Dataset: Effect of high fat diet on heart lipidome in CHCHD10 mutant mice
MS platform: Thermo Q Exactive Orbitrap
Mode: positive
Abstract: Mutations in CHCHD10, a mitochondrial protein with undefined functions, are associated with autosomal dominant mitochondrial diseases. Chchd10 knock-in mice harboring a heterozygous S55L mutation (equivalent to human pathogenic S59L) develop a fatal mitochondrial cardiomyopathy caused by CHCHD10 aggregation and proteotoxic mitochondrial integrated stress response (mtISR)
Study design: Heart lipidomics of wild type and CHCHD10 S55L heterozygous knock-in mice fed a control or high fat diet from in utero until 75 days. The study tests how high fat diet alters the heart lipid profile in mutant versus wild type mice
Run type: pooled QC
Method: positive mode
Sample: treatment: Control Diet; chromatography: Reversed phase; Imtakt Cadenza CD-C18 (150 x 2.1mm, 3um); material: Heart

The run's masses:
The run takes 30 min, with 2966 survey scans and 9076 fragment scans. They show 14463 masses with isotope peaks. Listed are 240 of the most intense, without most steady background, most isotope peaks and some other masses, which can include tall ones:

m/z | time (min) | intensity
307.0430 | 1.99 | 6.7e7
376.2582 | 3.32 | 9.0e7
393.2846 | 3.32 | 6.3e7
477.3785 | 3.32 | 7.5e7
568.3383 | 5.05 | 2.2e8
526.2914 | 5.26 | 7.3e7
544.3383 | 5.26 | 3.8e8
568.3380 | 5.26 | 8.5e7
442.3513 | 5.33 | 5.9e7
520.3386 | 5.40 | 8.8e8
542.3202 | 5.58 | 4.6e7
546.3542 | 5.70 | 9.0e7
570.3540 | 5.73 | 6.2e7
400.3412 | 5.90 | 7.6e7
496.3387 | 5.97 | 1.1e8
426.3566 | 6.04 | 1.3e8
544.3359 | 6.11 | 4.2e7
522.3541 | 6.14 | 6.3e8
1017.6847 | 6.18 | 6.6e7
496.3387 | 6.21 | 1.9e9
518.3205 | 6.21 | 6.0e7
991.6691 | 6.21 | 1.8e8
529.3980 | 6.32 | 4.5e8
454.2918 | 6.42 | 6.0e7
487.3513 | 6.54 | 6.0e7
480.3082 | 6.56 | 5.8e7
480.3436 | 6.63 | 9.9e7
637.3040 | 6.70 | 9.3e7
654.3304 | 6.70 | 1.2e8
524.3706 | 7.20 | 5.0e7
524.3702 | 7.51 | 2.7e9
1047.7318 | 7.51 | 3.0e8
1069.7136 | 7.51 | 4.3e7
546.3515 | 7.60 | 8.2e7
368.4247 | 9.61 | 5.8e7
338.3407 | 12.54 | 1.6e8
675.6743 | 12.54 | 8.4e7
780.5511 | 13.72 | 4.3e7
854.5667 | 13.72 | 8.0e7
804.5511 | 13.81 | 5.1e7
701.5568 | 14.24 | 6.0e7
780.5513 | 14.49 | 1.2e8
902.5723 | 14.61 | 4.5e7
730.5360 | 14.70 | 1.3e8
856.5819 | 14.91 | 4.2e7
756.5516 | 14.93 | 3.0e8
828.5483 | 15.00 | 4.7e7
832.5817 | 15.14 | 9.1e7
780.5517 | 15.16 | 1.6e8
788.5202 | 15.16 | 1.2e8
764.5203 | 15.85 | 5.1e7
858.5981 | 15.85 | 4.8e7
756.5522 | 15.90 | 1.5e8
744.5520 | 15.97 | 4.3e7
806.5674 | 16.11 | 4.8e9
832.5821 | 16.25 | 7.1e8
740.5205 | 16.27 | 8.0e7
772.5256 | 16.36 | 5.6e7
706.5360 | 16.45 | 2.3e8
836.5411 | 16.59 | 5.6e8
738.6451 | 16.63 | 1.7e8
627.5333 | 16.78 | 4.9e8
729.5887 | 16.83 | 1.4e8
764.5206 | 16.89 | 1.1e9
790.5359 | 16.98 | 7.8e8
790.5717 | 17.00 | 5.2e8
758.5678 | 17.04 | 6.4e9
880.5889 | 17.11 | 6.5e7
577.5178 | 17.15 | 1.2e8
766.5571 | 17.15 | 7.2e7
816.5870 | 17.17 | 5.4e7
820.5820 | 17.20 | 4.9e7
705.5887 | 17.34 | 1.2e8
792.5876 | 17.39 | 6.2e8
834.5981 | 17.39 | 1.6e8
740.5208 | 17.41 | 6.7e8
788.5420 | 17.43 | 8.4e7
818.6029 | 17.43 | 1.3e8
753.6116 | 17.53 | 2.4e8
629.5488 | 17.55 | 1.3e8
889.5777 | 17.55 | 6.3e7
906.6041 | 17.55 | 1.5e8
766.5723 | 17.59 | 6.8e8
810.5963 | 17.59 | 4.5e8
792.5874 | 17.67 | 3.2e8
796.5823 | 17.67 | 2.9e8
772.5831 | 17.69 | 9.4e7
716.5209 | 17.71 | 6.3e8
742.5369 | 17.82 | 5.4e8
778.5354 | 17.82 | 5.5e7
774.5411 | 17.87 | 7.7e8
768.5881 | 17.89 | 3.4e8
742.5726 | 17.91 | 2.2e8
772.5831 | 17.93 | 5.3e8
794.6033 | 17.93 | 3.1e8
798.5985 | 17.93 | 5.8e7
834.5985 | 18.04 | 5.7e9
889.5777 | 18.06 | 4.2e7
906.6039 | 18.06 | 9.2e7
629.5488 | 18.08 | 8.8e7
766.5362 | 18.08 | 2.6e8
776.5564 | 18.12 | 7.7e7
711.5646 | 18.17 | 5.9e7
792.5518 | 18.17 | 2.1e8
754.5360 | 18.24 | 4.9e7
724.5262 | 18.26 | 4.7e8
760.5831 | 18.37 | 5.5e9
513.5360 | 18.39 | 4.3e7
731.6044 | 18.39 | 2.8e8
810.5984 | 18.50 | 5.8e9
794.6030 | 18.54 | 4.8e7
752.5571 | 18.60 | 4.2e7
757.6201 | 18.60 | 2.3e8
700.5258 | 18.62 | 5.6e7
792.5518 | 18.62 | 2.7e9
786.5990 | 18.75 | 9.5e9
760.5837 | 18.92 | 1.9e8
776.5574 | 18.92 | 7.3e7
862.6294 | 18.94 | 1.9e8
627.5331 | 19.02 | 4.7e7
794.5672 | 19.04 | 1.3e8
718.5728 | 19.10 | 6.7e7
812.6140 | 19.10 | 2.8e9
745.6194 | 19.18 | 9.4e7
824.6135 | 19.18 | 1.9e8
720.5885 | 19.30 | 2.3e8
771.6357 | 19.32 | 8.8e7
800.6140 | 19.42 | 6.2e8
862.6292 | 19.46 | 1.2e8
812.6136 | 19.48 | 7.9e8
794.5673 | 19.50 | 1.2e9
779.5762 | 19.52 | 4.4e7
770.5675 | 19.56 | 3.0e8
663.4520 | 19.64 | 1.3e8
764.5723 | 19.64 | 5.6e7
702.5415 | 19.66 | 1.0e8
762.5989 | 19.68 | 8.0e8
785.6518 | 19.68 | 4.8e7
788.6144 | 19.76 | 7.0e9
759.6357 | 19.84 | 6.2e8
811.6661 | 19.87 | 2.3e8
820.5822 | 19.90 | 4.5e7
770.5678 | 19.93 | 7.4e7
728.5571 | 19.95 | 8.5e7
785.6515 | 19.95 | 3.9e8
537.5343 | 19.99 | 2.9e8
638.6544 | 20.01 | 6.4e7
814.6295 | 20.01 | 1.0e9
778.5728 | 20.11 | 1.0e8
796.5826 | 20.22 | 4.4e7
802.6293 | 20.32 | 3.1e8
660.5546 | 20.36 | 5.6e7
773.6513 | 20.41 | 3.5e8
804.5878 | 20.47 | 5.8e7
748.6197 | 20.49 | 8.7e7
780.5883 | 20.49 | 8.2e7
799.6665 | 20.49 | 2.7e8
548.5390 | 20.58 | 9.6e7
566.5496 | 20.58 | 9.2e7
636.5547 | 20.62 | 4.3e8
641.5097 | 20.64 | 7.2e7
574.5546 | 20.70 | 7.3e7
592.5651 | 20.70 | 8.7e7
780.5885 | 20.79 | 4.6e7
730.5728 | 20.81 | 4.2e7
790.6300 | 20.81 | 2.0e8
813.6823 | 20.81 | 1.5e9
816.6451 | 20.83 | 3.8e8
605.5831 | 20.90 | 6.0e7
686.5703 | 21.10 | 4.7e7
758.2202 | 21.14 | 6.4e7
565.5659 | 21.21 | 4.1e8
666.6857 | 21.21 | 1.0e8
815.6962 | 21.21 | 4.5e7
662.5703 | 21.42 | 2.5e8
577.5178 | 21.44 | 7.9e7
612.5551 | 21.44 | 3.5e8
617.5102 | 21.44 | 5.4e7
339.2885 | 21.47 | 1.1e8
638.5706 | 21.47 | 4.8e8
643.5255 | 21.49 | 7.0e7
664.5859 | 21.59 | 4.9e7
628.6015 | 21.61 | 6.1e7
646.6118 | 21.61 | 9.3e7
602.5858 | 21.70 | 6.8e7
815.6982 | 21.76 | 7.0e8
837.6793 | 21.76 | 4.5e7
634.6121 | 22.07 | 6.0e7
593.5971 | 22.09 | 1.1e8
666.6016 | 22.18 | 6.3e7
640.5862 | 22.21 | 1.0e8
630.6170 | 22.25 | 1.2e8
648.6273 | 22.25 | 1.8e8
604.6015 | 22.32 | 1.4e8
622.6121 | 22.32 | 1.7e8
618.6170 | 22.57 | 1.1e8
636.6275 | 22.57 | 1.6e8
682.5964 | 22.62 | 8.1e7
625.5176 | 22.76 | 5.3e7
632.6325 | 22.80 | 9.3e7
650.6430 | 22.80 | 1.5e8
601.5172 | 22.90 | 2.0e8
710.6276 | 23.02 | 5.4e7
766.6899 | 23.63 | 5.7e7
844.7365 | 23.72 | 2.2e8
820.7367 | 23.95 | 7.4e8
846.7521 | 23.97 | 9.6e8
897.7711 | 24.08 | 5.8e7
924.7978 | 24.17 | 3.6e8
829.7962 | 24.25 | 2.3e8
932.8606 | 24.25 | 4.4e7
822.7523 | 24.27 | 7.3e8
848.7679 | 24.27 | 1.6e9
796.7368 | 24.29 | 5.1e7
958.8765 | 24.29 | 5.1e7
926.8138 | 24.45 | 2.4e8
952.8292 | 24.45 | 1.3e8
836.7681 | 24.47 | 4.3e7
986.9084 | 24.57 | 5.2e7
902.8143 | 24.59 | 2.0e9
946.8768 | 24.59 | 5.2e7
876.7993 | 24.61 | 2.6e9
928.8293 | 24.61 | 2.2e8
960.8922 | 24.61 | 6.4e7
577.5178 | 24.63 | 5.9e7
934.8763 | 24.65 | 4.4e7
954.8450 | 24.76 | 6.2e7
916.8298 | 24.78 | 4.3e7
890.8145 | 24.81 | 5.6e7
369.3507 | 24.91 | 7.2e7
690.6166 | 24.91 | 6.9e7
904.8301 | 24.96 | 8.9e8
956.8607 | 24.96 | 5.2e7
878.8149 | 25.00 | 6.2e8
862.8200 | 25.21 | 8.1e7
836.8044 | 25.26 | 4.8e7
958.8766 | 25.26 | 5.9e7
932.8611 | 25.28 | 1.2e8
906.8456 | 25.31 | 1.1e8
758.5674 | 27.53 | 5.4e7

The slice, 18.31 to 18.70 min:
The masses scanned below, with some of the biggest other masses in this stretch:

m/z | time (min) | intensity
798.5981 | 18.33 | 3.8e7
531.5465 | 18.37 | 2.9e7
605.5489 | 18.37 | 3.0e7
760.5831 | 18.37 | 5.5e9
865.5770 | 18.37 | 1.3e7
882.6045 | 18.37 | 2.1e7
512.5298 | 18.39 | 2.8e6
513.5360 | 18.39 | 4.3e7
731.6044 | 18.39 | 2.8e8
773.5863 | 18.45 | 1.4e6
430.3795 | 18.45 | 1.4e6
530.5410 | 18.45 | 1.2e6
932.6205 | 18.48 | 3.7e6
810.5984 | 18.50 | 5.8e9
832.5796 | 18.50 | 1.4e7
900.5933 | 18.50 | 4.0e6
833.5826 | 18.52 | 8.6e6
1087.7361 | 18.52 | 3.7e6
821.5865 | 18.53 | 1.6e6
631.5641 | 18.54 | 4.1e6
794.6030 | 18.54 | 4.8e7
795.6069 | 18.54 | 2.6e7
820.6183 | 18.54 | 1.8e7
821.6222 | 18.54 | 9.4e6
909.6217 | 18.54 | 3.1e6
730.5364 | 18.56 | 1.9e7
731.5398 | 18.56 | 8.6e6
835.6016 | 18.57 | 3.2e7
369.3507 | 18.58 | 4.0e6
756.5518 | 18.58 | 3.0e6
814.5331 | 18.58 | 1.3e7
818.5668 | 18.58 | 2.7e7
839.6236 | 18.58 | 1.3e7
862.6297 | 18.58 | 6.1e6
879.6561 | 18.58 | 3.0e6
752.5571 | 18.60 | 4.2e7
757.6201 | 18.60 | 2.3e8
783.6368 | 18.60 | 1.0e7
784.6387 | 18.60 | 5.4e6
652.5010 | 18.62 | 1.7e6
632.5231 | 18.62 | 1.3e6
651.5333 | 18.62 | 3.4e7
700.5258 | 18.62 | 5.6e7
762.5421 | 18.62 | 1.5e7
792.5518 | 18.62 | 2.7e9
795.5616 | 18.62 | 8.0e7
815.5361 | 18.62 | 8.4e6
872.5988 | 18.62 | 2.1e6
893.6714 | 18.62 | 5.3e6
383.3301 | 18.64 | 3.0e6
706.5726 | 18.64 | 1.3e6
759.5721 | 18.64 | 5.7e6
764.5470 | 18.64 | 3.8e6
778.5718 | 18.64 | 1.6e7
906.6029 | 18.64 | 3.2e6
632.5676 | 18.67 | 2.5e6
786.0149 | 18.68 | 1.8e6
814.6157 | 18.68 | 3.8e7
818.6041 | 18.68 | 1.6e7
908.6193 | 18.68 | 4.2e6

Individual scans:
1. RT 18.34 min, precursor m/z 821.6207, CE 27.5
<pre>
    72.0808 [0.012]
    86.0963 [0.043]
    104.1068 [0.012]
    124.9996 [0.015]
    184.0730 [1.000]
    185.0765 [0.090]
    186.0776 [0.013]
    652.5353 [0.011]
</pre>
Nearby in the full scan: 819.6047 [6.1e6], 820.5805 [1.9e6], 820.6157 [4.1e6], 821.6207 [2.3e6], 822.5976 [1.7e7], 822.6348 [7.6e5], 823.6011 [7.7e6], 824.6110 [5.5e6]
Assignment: Likely the lipid PC O-40:6 (C48H86NO7P, [M+H]+). What was isolated is the M+1 isotope of that ion. Confidence 0.78.

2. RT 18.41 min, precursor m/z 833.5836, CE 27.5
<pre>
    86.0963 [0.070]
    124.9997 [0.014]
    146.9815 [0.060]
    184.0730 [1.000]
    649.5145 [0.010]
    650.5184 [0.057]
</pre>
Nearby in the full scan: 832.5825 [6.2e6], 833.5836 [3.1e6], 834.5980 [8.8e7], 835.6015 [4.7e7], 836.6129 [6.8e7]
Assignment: Ion formula C46H84NNaO8P+; adduct and structure open. Confidence 0.95. Class: Glycerophospholipids. What was isolated is the M+1 isotope of that ion.

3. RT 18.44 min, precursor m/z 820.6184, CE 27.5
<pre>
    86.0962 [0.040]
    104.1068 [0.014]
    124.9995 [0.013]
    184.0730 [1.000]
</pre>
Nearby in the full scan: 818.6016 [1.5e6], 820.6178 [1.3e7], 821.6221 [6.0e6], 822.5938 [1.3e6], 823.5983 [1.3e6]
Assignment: C48H87NO7P+; most likely C48H86NO7P as [M+H]+. No structure assigned. Confidence 0.85.

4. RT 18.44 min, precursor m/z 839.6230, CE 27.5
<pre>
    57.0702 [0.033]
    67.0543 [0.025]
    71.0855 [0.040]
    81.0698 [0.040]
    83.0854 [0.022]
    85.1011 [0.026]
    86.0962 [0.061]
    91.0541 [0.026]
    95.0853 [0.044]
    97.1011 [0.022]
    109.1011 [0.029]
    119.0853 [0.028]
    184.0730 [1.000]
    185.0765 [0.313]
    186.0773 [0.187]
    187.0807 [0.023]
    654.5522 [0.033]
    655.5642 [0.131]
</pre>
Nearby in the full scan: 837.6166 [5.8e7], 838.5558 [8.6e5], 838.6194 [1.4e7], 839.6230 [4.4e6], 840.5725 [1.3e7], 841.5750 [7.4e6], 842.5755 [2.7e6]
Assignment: Tentative composition C47H88N2O8P+. Another ion of the same compound would help confirm this. Confidence 0.73.
Peak assignments: 71.0855 C5H11+; 81.0698 C6H9+; 86.0962 C5H12N+; 95.0853 C7H11+; 655.5642 C43H75O4+

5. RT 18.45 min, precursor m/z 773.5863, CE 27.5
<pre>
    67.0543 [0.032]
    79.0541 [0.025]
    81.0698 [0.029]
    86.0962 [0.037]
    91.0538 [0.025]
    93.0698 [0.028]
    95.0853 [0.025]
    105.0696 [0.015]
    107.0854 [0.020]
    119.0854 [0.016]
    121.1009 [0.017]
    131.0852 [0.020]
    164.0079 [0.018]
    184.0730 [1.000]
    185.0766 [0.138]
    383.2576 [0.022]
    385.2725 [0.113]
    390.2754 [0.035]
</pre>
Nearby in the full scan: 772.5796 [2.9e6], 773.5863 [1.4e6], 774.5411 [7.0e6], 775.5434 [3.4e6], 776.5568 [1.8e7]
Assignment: Tentative composition C43H83NO8P+.

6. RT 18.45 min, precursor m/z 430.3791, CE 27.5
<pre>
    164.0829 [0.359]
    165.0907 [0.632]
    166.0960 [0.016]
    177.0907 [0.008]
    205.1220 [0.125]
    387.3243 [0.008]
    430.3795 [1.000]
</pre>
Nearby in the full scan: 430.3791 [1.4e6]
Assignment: Formula candidates: C25H53NO2P+, score 0.09.

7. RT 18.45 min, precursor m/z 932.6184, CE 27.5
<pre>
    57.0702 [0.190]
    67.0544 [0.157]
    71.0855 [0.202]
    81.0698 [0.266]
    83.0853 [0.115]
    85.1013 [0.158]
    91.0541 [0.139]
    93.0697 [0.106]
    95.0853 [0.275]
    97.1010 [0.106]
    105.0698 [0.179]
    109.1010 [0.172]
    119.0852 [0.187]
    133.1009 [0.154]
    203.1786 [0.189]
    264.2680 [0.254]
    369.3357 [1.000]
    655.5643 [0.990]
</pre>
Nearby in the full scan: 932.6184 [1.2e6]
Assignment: Level 4: C49H91NO13P+.
Peak assignments: 57.0702 C4H9+; 67.0544 C5H7+; 71.0855 C5H11+; 81.0698 C6H9+; 83.0853 C6H11+; 85.1013 C6H13+; 91.0541 C7H7+; 93.0697 C7H9+; 95.0853 C7H11+; 97.1010 C7H13+; 105.0698 C8H9+; 109.1010 C8H13+; 119.0852 C9H11+; 133.1009 C10H13+; 203.1786 C15H23+; 264.2680 C18H34N+; 369.3357 C23H45O3+; 655.5643 C43H75O4+

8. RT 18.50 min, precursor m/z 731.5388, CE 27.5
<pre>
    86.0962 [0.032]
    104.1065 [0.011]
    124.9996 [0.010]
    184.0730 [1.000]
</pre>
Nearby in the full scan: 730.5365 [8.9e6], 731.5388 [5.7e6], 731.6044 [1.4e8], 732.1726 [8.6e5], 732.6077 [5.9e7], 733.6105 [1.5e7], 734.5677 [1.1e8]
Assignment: Tentative composition C40H77NO8P+. The spectrum may be mixed.

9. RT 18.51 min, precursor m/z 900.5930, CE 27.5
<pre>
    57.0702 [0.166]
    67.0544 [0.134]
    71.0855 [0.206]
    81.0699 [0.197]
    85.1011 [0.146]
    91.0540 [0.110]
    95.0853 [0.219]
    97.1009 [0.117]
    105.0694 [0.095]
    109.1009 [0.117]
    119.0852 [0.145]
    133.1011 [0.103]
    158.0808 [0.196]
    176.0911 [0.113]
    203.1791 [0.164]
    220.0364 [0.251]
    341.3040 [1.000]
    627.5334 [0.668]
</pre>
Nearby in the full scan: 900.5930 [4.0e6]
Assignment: C48H87NO12P+; most likely C48H86NO12P as [M+H]+. No structure assigned. Confidence 0.82.
Peak assignments: 57.0702 C4H9+; 67.0544 C5H7+; 71.0855 C5H11+; 81.0699 C6H9+; 85.1011 C6H13+; 91.0540 C7H7+; 95.0853 C7H11+; 97.1009 C7H13+; 105.0694 C8H9+; 109.1009 C8H13+; 119.0852 C9H11+; 133.1011 C10H13+; 158.0808 C7H12NO3+; 176.0911 C7H14NO4+; 203.1791 C15H23+; 220.0364 C7H11NO5P+; 341.3040 C21H41O3+; 627.5334 C41H71O4+

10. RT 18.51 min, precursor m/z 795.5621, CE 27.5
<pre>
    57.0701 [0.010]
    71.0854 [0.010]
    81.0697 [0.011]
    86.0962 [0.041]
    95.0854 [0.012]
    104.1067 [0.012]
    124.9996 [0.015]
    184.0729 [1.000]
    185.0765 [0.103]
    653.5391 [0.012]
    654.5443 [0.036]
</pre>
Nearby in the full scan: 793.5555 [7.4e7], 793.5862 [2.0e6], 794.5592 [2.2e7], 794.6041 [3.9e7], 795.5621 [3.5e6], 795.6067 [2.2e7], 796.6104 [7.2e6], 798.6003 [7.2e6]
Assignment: Tentative composition C44H80N2O8P+. Another ion of the same compound would help confirm this. Confidence 0.74. The spectrum may be mixed.
Peak assignments: 86.0962 C5H12N+

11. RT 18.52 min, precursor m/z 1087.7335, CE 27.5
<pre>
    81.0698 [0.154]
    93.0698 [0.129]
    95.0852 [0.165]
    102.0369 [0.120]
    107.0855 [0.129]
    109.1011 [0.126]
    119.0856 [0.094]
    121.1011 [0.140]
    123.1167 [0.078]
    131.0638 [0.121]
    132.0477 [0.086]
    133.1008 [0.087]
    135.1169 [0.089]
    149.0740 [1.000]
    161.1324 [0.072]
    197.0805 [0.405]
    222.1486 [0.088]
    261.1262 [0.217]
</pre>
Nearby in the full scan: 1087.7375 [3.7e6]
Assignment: By mass alone: 161.1324 C12H17+, 135.1169 C10H15+, 133.1008 C10H13+, 123.1167 C9H15+, 121.1011 C9H13+, 119.0856 C9H11+, 109.1011 C8H13+, 107.0855 C8H11+, 95.0852 C7H11+, 93.0698 C7H9+, 81.0698 C6H9+.

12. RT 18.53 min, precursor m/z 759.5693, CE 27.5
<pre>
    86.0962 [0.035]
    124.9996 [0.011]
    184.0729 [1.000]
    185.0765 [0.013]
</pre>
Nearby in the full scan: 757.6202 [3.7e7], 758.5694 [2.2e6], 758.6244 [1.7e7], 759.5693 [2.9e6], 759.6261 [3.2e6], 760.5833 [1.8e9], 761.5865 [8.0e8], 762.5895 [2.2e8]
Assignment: Likely the lipid PC 34:2 (C42H80NO8P, [M+H]+). What was isolated is the M+1 isotope of that ion. Confidence 0.87. The spectrum may be mixed.

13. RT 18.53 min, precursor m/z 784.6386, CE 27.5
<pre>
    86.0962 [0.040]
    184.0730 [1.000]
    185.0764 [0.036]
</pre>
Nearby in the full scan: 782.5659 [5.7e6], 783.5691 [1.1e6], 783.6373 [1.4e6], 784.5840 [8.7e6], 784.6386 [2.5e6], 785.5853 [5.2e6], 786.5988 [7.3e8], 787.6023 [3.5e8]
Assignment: Likely the lipid SM 40:3;O2 (C45H87N2O6P, [M+H]+). What was isolated is the M+1 isotope of that ion. Confidence 0.89. The spectrum may be mixed.

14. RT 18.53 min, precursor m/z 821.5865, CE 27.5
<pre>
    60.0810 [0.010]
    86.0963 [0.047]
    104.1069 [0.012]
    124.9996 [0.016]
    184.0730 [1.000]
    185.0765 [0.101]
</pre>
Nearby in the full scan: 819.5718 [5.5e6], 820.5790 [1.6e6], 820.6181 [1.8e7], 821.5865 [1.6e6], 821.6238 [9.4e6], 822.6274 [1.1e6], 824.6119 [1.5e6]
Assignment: Tentative composition C47H83NO8P+. The spectrum may be mixed.

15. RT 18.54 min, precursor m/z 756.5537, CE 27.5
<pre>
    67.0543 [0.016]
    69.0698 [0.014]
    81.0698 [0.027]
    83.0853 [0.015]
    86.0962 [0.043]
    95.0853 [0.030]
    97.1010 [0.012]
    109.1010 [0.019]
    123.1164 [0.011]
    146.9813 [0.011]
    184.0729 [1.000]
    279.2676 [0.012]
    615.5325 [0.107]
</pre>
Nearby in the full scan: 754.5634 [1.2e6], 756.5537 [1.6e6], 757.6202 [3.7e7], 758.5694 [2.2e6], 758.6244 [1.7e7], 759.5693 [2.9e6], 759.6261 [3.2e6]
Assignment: Tentative composition C42H79NO8P+. Confidence 0.89.
Peak assignments: 86.0962 C5H12N+; 615.5325 C40H71O4+

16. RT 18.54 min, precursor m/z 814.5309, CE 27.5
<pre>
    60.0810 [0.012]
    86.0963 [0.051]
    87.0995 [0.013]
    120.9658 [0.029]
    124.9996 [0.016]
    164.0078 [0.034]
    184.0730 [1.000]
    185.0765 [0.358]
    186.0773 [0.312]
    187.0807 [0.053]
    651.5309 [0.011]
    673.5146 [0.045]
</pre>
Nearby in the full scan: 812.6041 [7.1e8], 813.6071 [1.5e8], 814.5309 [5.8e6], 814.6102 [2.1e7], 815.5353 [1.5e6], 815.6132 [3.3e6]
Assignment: Tentative composition C45H78NNaO8P+. Confidence 0.78. The spectrum may be mixed.
Peak assignments: 86.0963 C5H12N+; 673.5146 C43H70NaO4+

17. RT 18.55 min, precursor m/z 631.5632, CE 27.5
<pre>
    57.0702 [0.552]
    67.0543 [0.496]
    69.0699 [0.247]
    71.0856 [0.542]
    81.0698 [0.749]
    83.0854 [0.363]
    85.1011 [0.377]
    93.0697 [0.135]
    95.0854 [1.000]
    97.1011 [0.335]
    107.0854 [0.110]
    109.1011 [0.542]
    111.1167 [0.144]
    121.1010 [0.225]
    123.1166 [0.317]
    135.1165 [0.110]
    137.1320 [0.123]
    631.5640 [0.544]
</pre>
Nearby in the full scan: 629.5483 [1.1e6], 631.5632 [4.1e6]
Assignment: Ion formula C41H75O4+; adduct and structure open. A better scan would help confirm this. Confidence 0.93.
Peak assignments: 57.0702 C4H9+; 67.0543 C5H7+; 69.0699 C5H9+; 71.0856 C5H11+; 81.0698 C6H9+; 83.0854 C6H11+; 85.1011 C6H13+; 93.0697 C7H9+; 95.0854 C7H11+; 97.1011 C7H13+; 107.0854 C8H11+; 109.1011 C8H13+; 111.1167 C8H15+; 121.1010 C9H13+; 123.1166 C9H15+; 135.1165 C10H15+; 137.1320 C10H17+; 631.5640 precursor

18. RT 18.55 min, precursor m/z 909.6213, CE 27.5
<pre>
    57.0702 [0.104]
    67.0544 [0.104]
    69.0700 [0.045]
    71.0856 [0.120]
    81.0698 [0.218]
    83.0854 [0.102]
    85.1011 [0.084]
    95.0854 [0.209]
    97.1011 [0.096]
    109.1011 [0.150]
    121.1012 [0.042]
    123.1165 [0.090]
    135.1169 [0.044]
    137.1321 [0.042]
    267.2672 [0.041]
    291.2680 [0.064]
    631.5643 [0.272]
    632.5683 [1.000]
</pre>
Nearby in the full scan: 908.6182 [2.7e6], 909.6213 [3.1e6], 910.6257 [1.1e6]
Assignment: Ion formula C47H91NO13P+; adduct and structure open. What was isolated is the M+1 isotope of that ion. Confidence 0.97.

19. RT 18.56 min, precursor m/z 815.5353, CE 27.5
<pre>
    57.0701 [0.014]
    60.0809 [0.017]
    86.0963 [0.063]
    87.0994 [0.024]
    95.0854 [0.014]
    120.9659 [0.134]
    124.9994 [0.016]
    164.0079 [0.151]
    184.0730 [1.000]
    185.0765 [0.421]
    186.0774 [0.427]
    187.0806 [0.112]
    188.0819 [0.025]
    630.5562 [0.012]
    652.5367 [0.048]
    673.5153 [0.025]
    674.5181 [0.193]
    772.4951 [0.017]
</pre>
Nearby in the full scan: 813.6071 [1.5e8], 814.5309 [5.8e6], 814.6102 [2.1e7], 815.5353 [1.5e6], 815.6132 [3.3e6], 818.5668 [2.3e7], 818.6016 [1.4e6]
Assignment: Tentative composition C45H78NNaO8P+. What was isolated is the M+1 isotope of that ion. Confidence 0.76. The spectrum may be mixed.

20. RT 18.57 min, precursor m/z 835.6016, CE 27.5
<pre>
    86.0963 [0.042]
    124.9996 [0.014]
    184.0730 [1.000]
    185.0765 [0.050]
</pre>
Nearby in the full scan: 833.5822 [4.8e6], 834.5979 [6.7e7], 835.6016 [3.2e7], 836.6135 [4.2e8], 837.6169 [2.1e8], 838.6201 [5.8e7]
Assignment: [M+H]+ of PC 40:6, C48H84NO8P. What was isolated is the M+1 isotope of that ion. Confidence 0.91.

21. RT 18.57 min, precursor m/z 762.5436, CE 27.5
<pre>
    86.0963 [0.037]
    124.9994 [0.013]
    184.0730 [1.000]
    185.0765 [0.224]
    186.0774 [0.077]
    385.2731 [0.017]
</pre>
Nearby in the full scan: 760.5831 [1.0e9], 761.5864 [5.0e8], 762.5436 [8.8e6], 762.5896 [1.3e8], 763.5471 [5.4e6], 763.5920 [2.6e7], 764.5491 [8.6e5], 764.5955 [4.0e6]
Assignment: Tentative composition C44H77NO7P+. Confidence 0.78. The spectrum may be mixed.

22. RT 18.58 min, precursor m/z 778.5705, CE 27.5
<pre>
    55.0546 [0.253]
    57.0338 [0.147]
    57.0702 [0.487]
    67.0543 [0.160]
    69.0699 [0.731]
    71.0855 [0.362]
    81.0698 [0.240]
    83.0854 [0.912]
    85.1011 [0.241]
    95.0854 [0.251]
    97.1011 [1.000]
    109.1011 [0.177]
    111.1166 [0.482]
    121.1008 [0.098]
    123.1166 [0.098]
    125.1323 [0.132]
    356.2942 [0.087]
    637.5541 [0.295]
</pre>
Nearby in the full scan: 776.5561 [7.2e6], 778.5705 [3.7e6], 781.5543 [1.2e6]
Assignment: Tentative composition C43H82NNaO7P+. Another ion of the same compound would help confirm this. Confidence 0.73.
Peak assignments: 55.0546 C4H7+; 57.0338 C3H5O+; 57.0702 C4H9+; 67.0543 C5H7+; 69.0699 C5H9+; 71.0855 C5H11+; 81.0698 C6H9+; 83.0854 C6H11+; 85.1011 C6H13+; 95.0854 C7H11+; 97.1011 C7H13+; 109.1011 C8H13+; 111.1166 C8H15+; 121.1008 C9H13+; 123.1166 C9H15+; 125.1323 C9H17+; 356.2942 C24H38NO+

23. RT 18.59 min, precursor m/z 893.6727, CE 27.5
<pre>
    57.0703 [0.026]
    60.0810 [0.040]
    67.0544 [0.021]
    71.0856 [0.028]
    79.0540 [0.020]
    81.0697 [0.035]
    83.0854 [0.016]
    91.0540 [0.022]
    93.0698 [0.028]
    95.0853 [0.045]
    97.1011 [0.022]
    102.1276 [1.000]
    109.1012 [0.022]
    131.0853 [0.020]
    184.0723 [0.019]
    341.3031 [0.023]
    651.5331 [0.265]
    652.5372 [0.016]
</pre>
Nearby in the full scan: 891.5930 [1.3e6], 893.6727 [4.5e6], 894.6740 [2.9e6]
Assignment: Tentative composition C51H94N2O8P+.
Peak assignments: 95.0853 C7H11+; 102.1276 C6H16N+

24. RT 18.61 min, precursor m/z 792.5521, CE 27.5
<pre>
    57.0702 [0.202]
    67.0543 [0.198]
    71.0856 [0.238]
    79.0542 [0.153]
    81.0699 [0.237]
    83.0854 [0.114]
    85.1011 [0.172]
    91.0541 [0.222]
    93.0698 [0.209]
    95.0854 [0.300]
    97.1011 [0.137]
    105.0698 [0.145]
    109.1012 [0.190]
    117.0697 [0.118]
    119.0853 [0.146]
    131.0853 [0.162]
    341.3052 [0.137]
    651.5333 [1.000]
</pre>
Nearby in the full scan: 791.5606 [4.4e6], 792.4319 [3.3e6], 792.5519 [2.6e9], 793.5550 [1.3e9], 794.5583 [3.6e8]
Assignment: PE 40:6, C45H78NO8P, [M+H]+; phosphatidylethanolamine by its class-specific fragments.
Peak assignments: 57.0702 C4H9+; 67.0543 C5H7+; 71.0856 C5H11+; 79.0542 C6H7+; 81.0699 C6H9+; 83.0854 C6H11+; 85.1011 C6H13+; 91.0541 C7H7+; 93.0698 C7H9+; 95.0854 C7H11+; 97.1011 C7H13+; 105.0698 C8H9+; 109.1012 C8H13+; 117.0697 C9H9+; 119.0853 C9H11+; 131.0853 C10H11+; 341.3052 C21H41O3+; 651.5333 C43H71O4+

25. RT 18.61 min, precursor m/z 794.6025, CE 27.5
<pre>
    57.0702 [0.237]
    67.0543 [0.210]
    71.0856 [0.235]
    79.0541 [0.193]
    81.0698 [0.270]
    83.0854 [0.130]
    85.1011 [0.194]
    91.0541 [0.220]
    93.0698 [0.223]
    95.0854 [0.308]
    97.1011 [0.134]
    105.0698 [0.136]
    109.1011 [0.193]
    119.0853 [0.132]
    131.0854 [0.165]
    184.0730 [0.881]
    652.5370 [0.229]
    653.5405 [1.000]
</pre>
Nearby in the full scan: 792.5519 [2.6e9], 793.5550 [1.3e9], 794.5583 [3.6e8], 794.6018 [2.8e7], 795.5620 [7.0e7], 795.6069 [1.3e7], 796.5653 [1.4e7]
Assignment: C46H85NO7P+; most likely C46H84NO7P as [M+H]+. No structure assigned. Confidence 0.77. Class: Glycerophospholipids. A better scan would help confirm this. The spectrum may be mixed.
Peak assignments: 57.0702 C4H9+; 67.0543 C5H7+; 71.0856 C5H11+; 79.0541 C6H7+; 81.0698 C6H9+; 83.0854 C6H11+; 85.1011 C6H13+; 91.0541 C7H7+; 93.0698 C7H9+; 95.0854 C7H11+; 97.1011 C7H13+; 105.0698 C8H9+; 109.1011 C8H13+; 119.0853 C9H11+; 131.0854 C10H11+

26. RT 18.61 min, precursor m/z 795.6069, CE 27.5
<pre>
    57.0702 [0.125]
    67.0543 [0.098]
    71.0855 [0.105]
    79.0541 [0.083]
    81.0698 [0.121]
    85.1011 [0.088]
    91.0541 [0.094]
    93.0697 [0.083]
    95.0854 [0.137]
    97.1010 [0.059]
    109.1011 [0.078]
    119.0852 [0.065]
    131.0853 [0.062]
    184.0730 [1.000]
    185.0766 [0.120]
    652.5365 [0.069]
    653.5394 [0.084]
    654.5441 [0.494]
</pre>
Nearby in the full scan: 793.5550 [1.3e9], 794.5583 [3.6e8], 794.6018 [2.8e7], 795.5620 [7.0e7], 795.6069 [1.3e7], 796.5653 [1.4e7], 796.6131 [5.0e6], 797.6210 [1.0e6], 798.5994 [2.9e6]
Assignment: Likely the lipid PC O-38:5 (C46H84NO7P, [M+H]+). What was isolated is the M+1 isotope of that ion. Confidence 0.77. The spectrum may be mixed.

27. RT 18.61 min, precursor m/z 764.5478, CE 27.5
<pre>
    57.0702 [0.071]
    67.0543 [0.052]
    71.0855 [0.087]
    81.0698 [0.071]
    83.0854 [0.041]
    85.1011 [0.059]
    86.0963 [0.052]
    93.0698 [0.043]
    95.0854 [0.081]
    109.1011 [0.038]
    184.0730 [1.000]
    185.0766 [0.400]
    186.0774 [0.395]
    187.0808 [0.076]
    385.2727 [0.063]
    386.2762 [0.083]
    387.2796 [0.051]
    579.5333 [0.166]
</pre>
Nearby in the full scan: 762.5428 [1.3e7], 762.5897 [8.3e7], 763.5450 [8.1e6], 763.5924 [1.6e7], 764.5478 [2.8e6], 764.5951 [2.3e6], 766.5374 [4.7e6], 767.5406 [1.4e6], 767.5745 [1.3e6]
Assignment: By mass alone: 95.0854 C7H11+, 86.0963 C5H12N+, 85.1011 C6H13+, 81.0698 C6H9+, 71.0855 C5H11+, 67.0543 C5H7+, 57.0702 C4H9+.

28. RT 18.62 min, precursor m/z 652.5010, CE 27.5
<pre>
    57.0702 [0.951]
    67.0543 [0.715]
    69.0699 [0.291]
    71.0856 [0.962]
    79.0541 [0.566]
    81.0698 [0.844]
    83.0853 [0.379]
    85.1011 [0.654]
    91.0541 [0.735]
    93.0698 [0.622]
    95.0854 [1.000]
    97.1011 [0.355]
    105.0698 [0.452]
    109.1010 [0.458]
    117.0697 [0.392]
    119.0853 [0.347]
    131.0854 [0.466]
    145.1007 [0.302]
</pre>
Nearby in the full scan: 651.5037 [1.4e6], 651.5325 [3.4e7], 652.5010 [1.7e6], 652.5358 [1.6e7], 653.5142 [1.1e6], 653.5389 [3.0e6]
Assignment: By mass alone: 145.1007 C11H13+, 131.0854 C10H11+, 119.0853 C9H11+, 117.0697 C9H9+, 109.1010 C8H13+, 105.0698 C8H9+, 97.1011 C7H13+, 95.0854 C7H11+, 93.0698 C7H9+, 91.0541 C7H7+, 85.1011 C6H13+, 83.0853 C6H11+, 81.0698 C6H9+, 79.0541 C6H7+, 71.0856 C5H11+, 69.0699 C5H9+, 67.0543 C5H7+, 57.0702 C4H9+. The spectrum may be mixed.

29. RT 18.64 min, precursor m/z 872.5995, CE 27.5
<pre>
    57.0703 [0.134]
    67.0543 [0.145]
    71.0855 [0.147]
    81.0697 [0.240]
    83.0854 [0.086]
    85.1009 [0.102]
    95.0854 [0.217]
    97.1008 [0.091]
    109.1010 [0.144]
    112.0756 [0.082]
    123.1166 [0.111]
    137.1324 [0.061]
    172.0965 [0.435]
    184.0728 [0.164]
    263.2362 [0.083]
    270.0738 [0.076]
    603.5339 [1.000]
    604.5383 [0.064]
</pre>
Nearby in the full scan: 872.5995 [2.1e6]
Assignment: C47H87NO11P+; most likely C47H86NO11P as [M+H]+. No structure assigned. Confidence 0.72.
Peak assignments: 57.0703 C4H9+; 67.0543 C5H7+; 71.0855 C5H11+; 81.0697 C6H9+; 83.0854 C6H11+; 85.1009 C6H13+; 95.0854 C7H11+; 97.1008 C7H13+; 109.1010 C8H13+; 112.0756 C6H10NO+; 123.1166 C9H15+; 137.1324 C10H17+; 172.0965 C8H14NO3+; 263.2362 C18H31O+; 270.0738 C8H17NO7P+; 603.5339 C39H71O4+

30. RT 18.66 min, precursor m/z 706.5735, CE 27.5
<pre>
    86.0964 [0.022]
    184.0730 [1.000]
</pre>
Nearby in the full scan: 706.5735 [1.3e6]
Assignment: C39H81NO7P+; most likely C39H80NO7P as [M+H]+. No structure assigned. Confidence 0.89.

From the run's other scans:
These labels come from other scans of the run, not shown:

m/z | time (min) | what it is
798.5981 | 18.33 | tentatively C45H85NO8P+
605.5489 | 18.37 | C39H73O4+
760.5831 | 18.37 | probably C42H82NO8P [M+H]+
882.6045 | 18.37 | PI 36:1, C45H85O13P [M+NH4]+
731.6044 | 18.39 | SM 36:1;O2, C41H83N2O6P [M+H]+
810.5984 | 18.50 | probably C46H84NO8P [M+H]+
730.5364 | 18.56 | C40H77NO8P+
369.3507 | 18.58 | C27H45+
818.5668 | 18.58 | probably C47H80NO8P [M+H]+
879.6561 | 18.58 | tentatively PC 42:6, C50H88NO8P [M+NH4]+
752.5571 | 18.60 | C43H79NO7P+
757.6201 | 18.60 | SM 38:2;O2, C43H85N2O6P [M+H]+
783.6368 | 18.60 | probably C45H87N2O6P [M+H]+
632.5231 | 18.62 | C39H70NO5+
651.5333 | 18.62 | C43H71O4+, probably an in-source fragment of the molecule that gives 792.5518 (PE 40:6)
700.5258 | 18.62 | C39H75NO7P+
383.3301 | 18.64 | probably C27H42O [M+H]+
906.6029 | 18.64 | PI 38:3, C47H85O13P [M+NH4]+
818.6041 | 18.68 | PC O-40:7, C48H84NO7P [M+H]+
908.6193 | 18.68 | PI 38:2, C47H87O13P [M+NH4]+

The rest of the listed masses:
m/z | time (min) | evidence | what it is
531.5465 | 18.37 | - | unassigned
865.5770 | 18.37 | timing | probably [M+H]+ of the molecule that gives 882.6045 (PI 36:1)
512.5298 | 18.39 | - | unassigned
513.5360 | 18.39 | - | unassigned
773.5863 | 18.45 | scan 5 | perhaps an isotope peak of C43H83NO8P+
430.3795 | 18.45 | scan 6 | unassigned
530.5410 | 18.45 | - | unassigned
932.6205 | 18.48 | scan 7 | C49H91NO13P+
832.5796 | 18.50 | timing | probably [M+Na]+ of the molecule that gives 810.5984 (C46H84NO8P)
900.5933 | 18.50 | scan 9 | probably C48H86NO12P [M+H]+
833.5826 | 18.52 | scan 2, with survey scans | probably an isotope peak of 832.5796
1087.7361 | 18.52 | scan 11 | unassigned
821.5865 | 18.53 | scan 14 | perhaps an isotope peak of C47H83NO8P+
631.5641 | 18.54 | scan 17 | probably C41H75O4+
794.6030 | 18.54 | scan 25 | probably C46H84NO7P [M+H]+ (the spectrum may be mixed)
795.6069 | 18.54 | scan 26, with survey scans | probably an isotope peak of 794.6030
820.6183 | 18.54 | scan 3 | probably C48H86NO7P [M+H]+
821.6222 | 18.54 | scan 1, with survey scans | probably an isotope peak of 820.6183
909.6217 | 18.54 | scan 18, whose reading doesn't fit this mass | unassigned
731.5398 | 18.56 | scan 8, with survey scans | probably an isotope peak of 730.5364
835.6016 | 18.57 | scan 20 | perhaps an isotope peak of C48H85NO8P+
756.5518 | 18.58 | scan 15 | tentatively C42H79NO8P+
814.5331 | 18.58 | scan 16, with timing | probably [M+Na]+ of the molecule that gives 792.5518 (PE 40:6)
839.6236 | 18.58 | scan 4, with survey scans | probably an isotope peak of 836.6135, and not the ion that its scan alone suggests
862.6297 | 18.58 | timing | probably [M+H]+ of the molecule that gives 879.6561 (tentatively PC 42:6)
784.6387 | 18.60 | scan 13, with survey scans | probably an isotope peak of 783.6368
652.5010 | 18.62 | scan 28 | unassigned
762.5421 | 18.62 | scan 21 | tentatively C44H77NO7P+ (the spectrum may be mixed)
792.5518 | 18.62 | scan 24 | PE 40:6, C45H78NO8P [M+H]+
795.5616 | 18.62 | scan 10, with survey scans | probably an isotope peak of 792.5518, and not the ion that its scan alone suggests
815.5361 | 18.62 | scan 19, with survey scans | probably an isotope peak of 814.5331
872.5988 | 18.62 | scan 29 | probably C47H86NO11P [M+H]+
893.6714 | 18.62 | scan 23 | tentatively C51H94N2O8P+
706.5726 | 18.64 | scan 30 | probably C39H80NO7P [M+H]+
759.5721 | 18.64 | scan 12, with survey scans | probably an isotope peak of 758.5701
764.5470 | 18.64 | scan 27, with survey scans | probably an isotope peak of 762.5421
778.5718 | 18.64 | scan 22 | tentatively C43H82NNaO7P+
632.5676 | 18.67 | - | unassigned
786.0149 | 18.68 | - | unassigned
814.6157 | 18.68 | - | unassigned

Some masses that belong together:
- At 18.37 min, 2 masses probably come from one molecule, PI 36:1 (C45H85O13P): 882.6045 [M+NH4]+ and 865.5770 [M+H]+.
- At 18.50 min, 2 masses probably come from one molecule, C46H84NO8P: 810.5984 [M+H]+ and 832.5796 [M+Na]+.
- At 18.58 min, 2 masses probably come from one molecule, tentatively PC 42:6 (C50H88NO8P): 879.6561 [M+NH4]+ and 862.6297 [M+H]+.
- At 18.62 min, 3 masses probably come from one molecule, PE 40:6 (C45H78NO8P): 792.5518 [M+H]+, 814.5331 [M+Na]+ and 651.5333 fragment.